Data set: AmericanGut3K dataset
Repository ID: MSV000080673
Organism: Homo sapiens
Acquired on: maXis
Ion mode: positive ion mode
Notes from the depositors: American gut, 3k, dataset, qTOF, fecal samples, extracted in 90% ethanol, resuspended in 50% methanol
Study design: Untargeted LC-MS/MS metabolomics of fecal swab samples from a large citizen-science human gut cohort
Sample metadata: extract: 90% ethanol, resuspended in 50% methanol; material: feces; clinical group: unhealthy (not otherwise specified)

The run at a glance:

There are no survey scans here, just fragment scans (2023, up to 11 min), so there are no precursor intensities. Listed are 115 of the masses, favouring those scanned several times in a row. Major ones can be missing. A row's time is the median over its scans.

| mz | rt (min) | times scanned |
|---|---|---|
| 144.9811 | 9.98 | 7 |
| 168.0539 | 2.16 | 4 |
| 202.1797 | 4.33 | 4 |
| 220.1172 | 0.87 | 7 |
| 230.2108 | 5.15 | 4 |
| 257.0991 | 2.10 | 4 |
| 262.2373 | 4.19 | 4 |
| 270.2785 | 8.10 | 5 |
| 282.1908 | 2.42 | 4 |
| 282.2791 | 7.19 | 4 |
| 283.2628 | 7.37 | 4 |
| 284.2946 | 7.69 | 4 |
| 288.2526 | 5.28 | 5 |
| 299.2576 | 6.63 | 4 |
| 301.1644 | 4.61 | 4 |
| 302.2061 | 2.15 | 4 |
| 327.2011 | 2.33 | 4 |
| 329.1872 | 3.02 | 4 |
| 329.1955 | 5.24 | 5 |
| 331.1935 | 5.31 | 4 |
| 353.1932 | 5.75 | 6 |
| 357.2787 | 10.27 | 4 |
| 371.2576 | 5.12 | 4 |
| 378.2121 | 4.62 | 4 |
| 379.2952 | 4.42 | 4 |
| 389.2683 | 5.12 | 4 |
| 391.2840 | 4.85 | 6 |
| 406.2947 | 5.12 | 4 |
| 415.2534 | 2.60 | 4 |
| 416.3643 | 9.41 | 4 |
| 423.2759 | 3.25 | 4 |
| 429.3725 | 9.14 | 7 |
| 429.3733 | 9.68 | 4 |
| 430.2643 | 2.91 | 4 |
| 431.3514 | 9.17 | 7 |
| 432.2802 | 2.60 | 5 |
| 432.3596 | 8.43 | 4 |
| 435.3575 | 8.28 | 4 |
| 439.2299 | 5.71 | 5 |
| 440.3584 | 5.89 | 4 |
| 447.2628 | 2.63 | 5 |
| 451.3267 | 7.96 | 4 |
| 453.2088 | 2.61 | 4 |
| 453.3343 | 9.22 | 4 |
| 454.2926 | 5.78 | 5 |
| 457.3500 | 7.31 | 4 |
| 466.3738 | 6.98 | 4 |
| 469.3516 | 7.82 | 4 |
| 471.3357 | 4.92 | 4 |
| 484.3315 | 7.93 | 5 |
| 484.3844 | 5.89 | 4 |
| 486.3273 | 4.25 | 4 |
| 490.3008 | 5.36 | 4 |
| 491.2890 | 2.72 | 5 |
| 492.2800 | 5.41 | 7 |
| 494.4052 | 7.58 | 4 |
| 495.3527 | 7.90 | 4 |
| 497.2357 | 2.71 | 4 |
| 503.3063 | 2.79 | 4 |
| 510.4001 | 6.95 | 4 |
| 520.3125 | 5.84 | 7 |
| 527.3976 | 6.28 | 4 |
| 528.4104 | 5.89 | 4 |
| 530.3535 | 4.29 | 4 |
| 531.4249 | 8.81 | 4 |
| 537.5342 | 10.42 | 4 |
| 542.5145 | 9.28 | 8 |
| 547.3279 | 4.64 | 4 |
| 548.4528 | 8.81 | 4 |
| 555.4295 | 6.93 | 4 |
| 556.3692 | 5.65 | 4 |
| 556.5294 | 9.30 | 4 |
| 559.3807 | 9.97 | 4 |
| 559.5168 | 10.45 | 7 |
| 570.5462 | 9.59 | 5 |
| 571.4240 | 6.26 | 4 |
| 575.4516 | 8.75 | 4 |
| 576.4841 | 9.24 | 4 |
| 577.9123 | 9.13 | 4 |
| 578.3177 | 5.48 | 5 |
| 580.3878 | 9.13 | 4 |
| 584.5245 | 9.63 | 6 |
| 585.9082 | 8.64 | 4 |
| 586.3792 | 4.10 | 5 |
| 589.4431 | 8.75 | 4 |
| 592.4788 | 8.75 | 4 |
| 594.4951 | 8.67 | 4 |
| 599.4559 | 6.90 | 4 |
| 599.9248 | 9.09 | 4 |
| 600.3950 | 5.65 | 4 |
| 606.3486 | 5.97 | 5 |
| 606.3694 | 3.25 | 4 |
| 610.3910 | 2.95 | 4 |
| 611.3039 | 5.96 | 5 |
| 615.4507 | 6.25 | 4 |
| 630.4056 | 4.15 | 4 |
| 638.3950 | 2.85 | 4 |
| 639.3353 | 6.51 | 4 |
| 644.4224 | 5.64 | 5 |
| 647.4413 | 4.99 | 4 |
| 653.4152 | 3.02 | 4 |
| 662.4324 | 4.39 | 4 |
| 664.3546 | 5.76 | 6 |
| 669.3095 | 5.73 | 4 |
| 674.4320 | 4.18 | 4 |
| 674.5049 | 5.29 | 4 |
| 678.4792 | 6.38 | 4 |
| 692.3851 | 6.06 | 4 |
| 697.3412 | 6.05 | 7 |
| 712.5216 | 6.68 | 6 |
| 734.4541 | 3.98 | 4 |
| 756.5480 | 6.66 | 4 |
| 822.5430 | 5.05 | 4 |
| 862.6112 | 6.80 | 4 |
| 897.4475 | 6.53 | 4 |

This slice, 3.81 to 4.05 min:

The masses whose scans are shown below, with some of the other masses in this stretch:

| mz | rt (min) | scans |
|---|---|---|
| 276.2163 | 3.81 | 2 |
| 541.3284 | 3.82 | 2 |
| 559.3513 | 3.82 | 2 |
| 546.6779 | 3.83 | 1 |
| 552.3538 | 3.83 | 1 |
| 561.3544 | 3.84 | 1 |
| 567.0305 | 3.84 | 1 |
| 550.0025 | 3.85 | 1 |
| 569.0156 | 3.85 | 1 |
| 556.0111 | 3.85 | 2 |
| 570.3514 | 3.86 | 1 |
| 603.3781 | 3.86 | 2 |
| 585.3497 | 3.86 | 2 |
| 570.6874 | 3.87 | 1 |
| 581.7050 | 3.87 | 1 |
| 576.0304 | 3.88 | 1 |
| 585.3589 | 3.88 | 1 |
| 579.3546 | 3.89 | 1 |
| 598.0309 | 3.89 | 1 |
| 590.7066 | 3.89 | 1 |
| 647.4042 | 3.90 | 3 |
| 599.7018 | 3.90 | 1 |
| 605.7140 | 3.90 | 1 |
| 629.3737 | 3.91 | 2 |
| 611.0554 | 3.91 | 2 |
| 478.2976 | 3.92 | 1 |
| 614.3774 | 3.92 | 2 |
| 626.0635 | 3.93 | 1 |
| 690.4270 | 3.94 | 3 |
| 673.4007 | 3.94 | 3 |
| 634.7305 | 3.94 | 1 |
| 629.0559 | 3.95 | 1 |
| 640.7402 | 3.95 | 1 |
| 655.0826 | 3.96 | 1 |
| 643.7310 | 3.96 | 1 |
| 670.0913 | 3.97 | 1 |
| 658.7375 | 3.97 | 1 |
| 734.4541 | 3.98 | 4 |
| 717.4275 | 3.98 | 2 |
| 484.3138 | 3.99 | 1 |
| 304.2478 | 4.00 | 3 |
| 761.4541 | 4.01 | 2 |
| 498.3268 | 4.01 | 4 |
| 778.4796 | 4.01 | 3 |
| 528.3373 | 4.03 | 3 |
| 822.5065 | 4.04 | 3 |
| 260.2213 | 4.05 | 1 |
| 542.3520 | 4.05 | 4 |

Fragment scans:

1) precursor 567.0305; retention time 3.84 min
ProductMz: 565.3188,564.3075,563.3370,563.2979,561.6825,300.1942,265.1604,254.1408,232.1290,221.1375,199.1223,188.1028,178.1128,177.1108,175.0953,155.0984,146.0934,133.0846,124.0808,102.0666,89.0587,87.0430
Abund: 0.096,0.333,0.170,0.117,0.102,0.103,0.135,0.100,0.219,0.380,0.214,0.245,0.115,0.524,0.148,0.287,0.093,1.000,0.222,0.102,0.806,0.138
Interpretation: Small ions: 89.0587 C4H9O2+, 87.0430 C4H7O2+. Often a marker: 89.0587 (polyethylene glycol unit); isomers are possible. No confident formula. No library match.

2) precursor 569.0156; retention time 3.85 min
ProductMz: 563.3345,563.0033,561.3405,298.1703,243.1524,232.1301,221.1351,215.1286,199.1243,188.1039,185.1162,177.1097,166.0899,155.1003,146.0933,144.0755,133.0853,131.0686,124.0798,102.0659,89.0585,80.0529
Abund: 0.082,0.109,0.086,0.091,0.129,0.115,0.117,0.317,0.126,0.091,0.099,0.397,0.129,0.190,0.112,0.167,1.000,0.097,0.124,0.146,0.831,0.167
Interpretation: Small ions: 144.0755 C5H10N3O2+, 89.0585 C4H9O2+. Often a marker: 89.0585 (polyethylene glycol unit); isomers are possible. No confident formula. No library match.

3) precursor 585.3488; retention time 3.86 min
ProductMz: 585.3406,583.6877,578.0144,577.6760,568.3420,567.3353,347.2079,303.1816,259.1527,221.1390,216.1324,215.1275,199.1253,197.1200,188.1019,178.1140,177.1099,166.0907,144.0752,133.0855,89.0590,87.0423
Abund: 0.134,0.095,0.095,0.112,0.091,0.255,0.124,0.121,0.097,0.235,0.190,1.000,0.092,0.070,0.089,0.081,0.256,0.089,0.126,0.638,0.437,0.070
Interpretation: Likely formula C27H52O13 ([M+H]+, ion C27H53O13+). (p = 0.77).
Possible structures for C27H52O13 [M+H]+ (probability):
  10% O=C(O)CCCCCCCC(=O)OCCOCCOCCOCCOCCOCCOCCOCCOCCO (in silico)
  6% C#CCOCCOCCOCCOCCOCCOCCOCCOCCOCCOCCOCCOCCO
  84% other
Assigned peaks:
  m/z 89.0590 C4H9O2+
  m/z 133.0855 C6H13O3+
  m/z 215.1275 C11H19O4+
  m/z 221.1390 C10H21O5+
  m/z 259.1527 C13H23O5+
  m/z 347.2079 C17H31O7+
  m/z 567.3353 C27H51O12+ (H2O lost)
  m/z 585.3406 precursor

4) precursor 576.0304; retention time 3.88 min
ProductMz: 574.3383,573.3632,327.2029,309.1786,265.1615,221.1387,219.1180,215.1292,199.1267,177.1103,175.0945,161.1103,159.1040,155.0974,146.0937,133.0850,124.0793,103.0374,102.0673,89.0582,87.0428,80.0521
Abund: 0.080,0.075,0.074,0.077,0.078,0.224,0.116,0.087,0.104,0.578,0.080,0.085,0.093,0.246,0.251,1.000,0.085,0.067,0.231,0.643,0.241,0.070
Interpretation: Small ions: 87.0428 C4H7O2+. No confident formula. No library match.

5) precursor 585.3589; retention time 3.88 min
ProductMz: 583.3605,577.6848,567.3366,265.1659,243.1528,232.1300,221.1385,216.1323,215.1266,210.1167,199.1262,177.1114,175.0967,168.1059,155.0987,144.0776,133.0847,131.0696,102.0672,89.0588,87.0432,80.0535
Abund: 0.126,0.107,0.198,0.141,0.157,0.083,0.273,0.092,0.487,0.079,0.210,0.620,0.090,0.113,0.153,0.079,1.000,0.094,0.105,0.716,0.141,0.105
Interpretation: Small ions: 89.0588 C4H9O2+, 87.0432 C4H7O2+. Often a marker: 89.0588 (polyethylene glycol unit); isomers are possible. No confident formula. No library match.

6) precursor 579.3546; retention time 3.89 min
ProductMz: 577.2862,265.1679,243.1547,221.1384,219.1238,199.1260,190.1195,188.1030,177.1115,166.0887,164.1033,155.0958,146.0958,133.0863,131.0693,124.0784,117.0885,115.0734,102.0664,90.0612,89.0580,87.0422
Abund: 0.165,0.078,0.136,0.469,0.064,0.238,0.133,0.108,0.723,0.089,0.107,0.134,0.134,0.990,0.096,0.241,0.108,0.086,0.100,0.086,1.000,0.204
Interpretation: Best ion formula, uncertain: C32H51O9+. A better scan would help confirm this. (p = 0.86).
Assigned peaks:
  m/z 131.0693 C6H11O3+

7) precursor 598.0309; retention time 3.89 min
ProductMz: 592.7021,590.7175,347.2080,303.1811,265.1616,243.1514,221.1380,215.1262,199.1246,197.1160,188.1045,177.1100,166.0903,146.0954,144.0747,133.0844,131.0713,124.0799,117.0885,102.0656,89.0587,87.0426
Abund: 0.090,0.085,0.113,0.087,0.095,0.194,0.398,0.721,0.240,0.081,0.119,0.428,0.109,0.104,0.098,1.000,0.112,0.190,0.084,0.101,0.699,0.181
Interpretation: Small ions: 146.0954 C10H12N+, 102.0656 C3H8N3O+, 89.0587 C4H9O2+. Often a marker: 89.0587 (polyethylene glycol unit); isomers are possible. No confident formula. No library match.

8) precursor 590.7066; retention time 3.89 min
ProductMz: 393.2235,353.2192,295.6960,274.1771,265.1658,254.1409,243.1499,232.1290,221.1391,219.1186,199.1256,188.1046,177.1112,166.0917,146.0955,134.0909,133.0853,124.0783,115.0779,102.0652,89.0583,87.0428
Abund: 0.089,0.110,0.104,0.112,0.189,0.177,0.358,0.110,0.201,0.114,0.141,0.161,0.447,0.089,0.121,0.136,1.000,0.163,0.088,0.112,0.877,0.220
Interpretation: Small ions: 146.0955 C10H12N+, 102.0652 C3H8N3O+. No confident formula. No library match.

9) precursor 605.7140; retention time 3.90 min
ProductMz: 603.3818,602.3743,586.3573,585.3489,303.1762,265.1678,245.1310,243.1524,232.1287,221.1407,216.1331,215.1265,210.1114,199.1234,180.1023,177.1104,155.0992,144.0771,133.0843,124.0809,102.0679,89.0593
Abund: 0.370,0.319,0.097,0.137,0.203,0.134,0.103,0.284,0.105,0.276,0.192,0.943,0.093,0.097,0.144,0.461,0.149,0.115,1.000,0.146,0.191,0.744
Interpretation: Small ions: 89.0593 C4H9O2+. Often a marker: 89.0593 (polyethylene glycol unit); isomers are possible. No confident formula. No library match.

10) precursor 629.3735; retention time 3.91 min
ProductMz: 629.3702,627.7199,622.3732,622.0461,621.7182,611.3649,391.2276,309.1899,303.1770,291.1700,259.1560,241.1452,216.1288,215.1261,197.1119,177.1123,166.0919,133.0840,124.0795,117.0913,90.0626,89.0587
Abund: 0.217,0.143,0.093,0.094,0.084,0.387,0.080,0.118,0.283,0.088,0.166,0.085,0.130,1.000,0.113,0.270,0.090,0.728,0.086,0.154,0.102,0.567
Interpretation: Best ion formula, uncertain: C29H57O14+. A better scan would help confirm this. (p = 0.82).
Possible structures for C29H56O14 [M+H]+ (probability):
  28% C#CCOCCOCCOCCOCCOCCOCCOCCOCCOCCOCCOCCOCCOCCO
  72% other
Assigned peaks:
  m/z 89.0587 C4H9O2+
  m/z 117.0913 C6H13O2+
  m/z 215.1261 C11H19O4+
  m/z 309.1899 C14H29O7+
  m/z 611.3649 C29H55O13+ (H2O lost)
  m/z 629.3702 precursor

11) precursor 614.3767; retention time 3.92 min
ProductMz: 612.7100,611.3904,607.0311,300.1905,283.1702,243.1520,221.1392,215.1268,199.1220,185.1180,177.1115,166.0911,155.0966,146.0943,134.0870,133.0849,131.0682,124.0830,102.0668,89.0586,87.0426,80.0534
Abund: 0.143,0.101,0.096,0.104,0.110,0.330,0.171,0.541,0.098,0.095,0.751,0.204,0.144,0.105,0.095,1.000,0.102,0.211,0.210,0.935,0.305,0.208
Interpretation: Best ion formula, uncertain: C28H56NO13+. A better scan would help confirm this. (p = 0.81).
Assigned peaks:
  m/z 89.0586 C4H9O2+
  m/z 133.0849 C6H13O3+
  m/z 185.1180 C10H17O3+
  m/z 215.1268 C11H19O4+
  m/z 221.1392 C10H21O5+
  m/z 283.1702 C19H23O2+

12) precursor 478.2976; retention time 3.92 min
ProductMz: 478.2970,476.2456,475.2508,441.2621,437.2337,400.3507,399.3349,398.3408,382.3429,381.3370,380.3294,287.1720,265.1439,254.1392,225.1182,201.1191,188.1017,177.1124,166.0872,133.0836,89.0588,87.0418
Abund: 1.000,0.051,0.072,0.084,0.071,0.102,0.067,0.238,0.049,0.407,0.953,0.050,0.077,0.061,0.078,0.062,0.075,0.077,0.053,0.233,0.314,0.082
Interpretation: Best ion formula, uncertain: C27H44NO4S+. A better scan would help confirm this. (p = 0.87).
Assigned peaks:
  m/z 254.1392 C13H20NO4+
  m/z 265.1439 C15H21O4+
  m/z 380.3294 C27H42N+ (H2O4S lost)
  m/z 381.3370 C27H43N+•
  m/z 398.3408 C27H44NO+ (SO3 lost)
  m/z 478.2970 precursor

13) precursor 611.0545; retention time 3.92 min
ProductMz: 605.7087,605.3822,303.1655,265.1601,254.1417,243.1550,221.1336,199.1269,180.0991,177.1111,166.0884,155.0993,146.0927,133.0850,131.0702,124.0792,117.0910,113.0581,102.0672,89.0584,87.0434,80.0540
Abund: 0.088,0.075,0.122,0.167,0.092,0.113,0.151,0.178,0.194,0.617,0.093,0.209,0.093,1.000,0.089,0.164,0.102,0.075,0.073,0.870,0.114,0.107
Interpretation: Best ion formula, uncertain: C25H23BrF3N4O4S+. A better scan would help confirm this. (p = 0.79).
Possible structures for C25H22BrF3N4O4S [M+H]+ (probability):
  18% Saprisartan, CCc1nc(C2CC2)c(C(N)=O)n1Cc1ccc2oc(-c3ccccc3NS(=O)(=O)C(F)(F)F)c(Br)c2c1
  82% other
Assigned peaks:
  m/z 87.0434 C4H7O2+
  m/z 117.0910 C6H13O2+
  m/z 131.0702 C6H11O3+
  m/z 146.0927 C5H12N3O2+
  m/z 155.0993 C5H13F2N2O+
  m/z 166.0884 C6H16NO2S+
  m/z 180.0991 C8H13F3N+
  m/z 199.1269 C10H19N2S+

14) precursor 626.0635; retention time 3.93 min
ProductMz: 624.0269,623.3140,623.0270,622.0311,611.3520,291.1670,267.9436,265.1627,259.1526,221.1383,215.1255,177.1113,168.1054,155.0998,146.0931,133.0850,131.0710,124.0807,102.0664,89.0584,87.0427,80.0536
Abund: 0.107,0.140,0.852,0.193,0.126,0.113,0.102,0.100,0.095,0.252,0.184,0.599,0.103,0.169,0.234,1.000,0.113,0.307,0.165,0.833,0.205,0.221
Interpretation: Small ions: 131.0710 C6H11O3+. No confident formula. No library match.

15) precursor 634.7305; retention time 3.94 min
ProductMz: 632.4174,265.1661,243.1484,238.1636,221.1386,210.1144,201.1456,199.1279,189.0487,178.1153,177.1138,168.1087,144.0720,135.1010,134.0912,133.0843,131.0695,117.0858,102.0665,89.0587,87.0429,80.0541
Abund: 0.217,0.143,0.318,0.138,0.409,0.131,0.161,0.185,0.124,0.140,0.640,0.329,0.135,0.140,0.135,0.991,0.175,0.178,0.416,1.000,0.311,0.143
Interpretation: Small ions: 135.1010 C6H15O3+, 89.0587 C4H9O2+, 87.0429 C4H7O2+. Often a marker: 89.0587 (polyethylene glycol unit); isomers are possible. No confident formula. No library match.

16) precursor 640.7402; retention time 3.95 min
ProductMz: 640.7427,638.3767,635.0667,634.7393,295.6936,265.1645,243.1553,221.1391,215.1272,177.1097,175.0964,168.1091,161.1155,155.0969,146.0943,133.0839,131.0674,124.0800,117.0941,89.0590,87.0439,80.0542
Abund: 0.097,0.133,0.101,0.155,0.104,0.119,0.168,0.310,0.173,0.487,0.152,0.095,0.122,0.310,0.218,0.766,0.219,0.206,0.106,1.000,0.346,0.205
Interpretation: Small ions: 89.0590 C4H9O2+, 87.0439 C4H7O2+. Often a marker: 89.0590 (polyethylene glycol unit); isomers are possible. No confident formula. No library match.

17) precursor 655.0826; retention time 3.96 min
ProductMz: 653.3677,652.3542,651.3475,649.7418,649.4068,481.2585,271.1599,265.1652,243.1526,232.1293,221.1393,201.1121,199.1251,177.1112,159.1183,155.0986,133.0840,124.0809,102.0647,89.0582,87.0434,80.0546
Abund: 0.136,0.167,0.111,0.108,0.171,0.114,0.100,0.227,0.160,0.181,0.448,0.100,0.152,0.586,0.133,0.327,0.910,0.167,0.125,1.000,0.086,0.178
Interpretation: Small ions: 87.0434 C4H7O2+. No confident formula. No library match.

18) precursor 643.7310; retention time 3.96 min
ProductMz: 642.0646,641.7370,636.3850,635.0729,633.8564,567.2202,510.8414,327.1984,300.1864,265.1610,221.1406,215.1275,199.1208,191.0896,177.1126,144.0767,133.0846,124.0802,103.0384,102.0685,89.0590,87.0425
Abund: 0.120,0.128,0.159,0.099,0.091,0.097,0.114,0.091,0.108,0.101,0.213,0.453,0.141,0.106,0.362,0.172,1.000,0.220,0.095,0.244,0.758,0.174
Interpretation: Small ions: 103.0384 C4H7O3+, 89.0590 C4H9O2+. Often a marker: 89.0590 (polyethylene glycol unit); isomers are possible. No confident formula. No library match.

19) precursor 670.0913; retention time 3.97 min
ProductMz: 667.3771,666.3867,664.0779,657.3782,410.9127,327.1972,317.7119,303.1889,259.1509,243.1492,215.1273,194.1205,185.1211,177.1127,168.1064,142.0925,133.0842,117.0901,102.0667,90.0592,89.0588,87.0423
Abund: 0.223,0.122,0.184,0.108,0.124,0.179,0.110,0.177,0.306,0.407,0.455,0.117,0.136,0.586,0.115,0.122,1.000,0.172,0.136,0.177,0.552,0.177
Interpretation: Small ions: 89.0588 C4H9O2+. Often a marker: 89.0588 (polyethylene glycol unit); isomers are possible. No confident formula. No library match.

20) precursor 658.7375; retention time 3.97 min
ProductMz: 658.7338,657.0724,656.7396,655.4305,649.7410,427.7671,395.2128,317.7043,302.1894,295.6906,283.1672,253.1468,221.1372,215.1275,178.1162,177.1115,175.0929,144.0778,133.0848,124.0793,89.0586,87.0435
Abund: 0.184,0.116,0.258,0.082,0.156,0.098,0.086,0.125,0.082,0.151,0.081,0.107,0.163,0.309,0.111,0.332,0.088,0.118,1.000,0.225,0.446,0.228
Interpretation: Small ions: 89.0586 C4H9O2+, 87.0435 C4H7O2+. Often a marker: 89.0586 (polyethylene glycol unit); isomers are possible. No confident formula. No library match.

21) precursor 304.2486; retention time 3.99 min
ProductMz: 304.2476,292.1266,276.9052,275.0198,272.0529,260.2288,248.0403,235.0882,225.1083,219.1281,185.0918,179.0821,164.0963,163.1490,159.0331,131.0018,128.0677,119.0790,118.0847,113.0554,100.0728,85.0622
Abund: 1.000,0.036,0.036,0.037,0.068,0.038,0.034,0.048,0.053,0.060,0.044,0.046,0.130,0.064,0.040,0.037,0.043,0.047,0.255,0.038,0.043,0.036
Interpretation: Best ion formula, uncertain: C16H34NO4+. A better scan would help confirm this.

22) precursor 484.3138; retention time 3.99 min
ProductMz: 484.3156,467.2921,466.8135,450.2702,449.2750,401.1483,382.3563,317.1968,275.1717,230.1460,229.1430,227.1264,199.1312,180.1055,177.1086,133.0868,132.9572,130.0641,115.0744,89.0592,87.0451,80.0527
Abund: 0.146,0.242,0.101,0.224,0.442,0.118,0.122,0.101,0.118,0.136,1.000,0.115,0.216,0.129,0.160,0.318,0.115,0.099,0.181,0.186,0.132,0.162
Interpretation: Losses from the precursor: H2O + NH3 to 449.2750. Small ions: 130.0641 C9H8N+, 89.0592 C4H9O2+. Often a marker: 89.0592 (polyethylene glycol unit); isomers are possible. No confident formula. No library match.

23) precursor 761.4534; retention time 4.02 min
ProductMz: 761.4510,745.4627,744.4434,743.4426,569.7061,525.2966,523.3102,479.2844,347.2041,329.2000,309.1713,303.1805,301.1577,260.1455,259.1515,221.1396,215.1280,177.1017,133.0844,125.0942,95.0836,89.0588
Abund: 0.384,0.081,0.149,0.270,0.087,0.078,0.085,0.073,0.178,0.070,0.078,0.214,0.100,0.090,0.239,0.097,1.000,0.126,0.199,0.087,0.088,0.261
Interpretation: Likely formula C35H68O17 ([M+H]+, ion C35H69O17+). A better scan would help confirm this. (p = 0.87).
Possible structures for C35H68O17 [M+H]+ (probability):
  15% O=C(O)CCCCCCCC(=O)OCCOCCOCCOCCOCCOCCOCCOCCOCCOCCOCCOCCOCCO (in silico)
  85% other
Assigned peaks:
  m/z 89.0588 C4H9O2+
  m/z 215.1280 C11H19O4+
  m/z 301.1577 C22H21O+
  m/z 303.1805 C15H27O6+
  m/z 347.2041 C17H31O7+
  m/z 479.2844 C23H43O10+
  m/z 523.3102 C25H47O11+
  m/z 743.4426 C35H67O16+ (H2O lost)
  m/z 761.4510 precursor

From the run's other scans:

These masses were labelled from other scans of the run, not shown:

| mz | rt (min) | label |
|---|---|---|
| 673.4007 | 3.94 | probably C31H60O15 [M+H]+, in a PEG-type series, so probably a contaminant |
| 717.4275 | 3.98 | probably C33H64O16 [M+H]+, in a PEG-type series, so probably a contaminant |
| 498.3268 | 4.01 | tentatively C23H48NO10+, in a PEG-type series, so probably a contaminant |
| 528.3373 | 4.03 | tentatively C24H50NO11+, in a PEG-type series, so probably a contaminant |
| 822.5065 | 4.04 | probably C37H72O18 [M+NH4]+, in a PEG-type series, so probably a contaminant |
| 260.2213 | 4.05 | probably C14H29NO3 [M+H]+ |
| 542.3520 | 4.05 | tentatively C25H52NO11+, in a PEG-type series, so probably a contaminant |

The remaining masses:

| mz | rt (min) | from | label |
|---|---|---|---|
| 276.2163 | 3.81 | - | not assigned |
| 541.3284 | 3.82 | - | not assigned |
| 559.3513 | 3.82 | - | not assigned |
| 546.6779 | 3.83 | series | likely an ethoxylated polymer, in a series 44.026 Da apart in neutral mass |
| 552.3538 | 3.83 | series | likely an ethoxylated polymer, in a series 44.026 Da apart in neutral mass |
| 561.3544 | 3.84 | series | likely an ethoxylated polymer, in a series 44.026 Da apart in neutral mass |
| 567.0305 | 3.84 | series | likely an ethoxylated polymer, in a series 44.026 Da apart in neutral mass |
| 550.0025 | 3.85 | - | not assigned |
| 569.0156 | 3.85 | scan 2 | not assigned |
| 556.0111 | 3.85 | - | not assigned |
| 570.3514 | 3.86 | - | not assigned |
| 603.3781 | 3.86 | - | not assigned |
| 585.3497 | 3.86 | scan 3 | probably C27H52O13 [M+H]+, in a PEG-type series, so probably a contaminant |
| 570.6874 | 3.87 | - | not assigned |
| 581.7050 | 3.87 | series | likely an ethoxylated polymer, in a series 44.026 Da apart in neutral mass |
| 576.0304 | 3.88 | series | likely an ethoxylated polymer, in a series 44.026 Da apart in neutral mass |
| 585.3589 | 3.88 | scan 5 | not assigned |
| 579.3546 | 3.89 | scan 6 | tentatively C32H51O9+ |
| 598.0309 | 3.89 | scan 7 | not assigned |
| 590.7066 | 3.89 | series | likely an ethoxylated polymer, in a series 44.026 Da apart in neutral mass |
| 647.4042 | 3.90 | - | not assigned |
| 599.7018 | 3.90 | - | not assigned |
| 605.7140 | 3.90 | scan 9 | not assigned |
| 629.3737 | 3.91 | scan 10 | tentatively C29H57O14+, in a PEG-type series, so probably a contaminant |
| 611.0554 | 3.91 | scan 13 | tentatively C25H23BrF3N4O4S+ |
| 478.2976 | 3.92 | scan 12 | tentatively C27H44NO4S+ |
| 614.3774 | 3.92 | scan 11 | tentatively C28H56NO13+ |
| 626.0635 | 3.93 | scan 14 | not assigned |
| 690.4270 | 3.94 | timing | probably [M+NH4]+ of the molecule that gives 673.4007 (C31H60O15), in a PEG-type series, so probably a contaminant |
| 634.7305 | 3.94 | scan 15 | not assigned |
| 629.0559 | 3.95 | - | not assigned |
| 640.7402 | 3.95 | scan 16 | not assigned |
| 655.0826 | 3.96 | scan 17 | not assigned |
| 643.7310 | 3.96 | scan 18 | not assigned |
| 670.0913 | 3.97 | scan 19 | not assigned |
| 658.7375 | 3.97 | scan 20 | not assigned |
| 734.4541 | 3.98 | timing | probably [M+NH4]+ of the molecule that gives 717.4275 (C33H64O16), in a PEG-type series, so probably a contaminant |
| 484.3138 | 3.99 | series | likely an ethoxylated polymer, in a series 44.026 Da apart in neutral mass |
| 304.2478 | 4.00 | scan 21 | tentatively C16H34NO4+ |
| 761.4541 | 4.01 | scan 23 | probably C35H68O17 [M+H]+, in a PEG-type series, so probably a contaminant |
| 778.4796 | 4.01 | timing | probably [M+NH4]+ of the molecule that gives 761.4541 (C35H68O17), in a PEG-type series, so probably a contaminant |

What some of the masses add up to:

- At 3.94 min, 2 masses probably come from one molecule, C31H60O15, in a PEG-type series, so probably a contaminant: 673.4007 [M+H]+ and 690.4270 [M+NH4]+.
- At 3.98 min, 2 masses probably come from one molecule, C33H64O16, in a PEG-type series, so probably a contaminant: 717.4275 [M+H]+ and 734.4541 [M+NH4]+.
- At 4.01 min, 2 masses probably come from one molecule, C35H68O17, in a PEG-type series, so probably a contaminant: 761.4541 [M+H]+ and 778.4796 [M+NH4]+.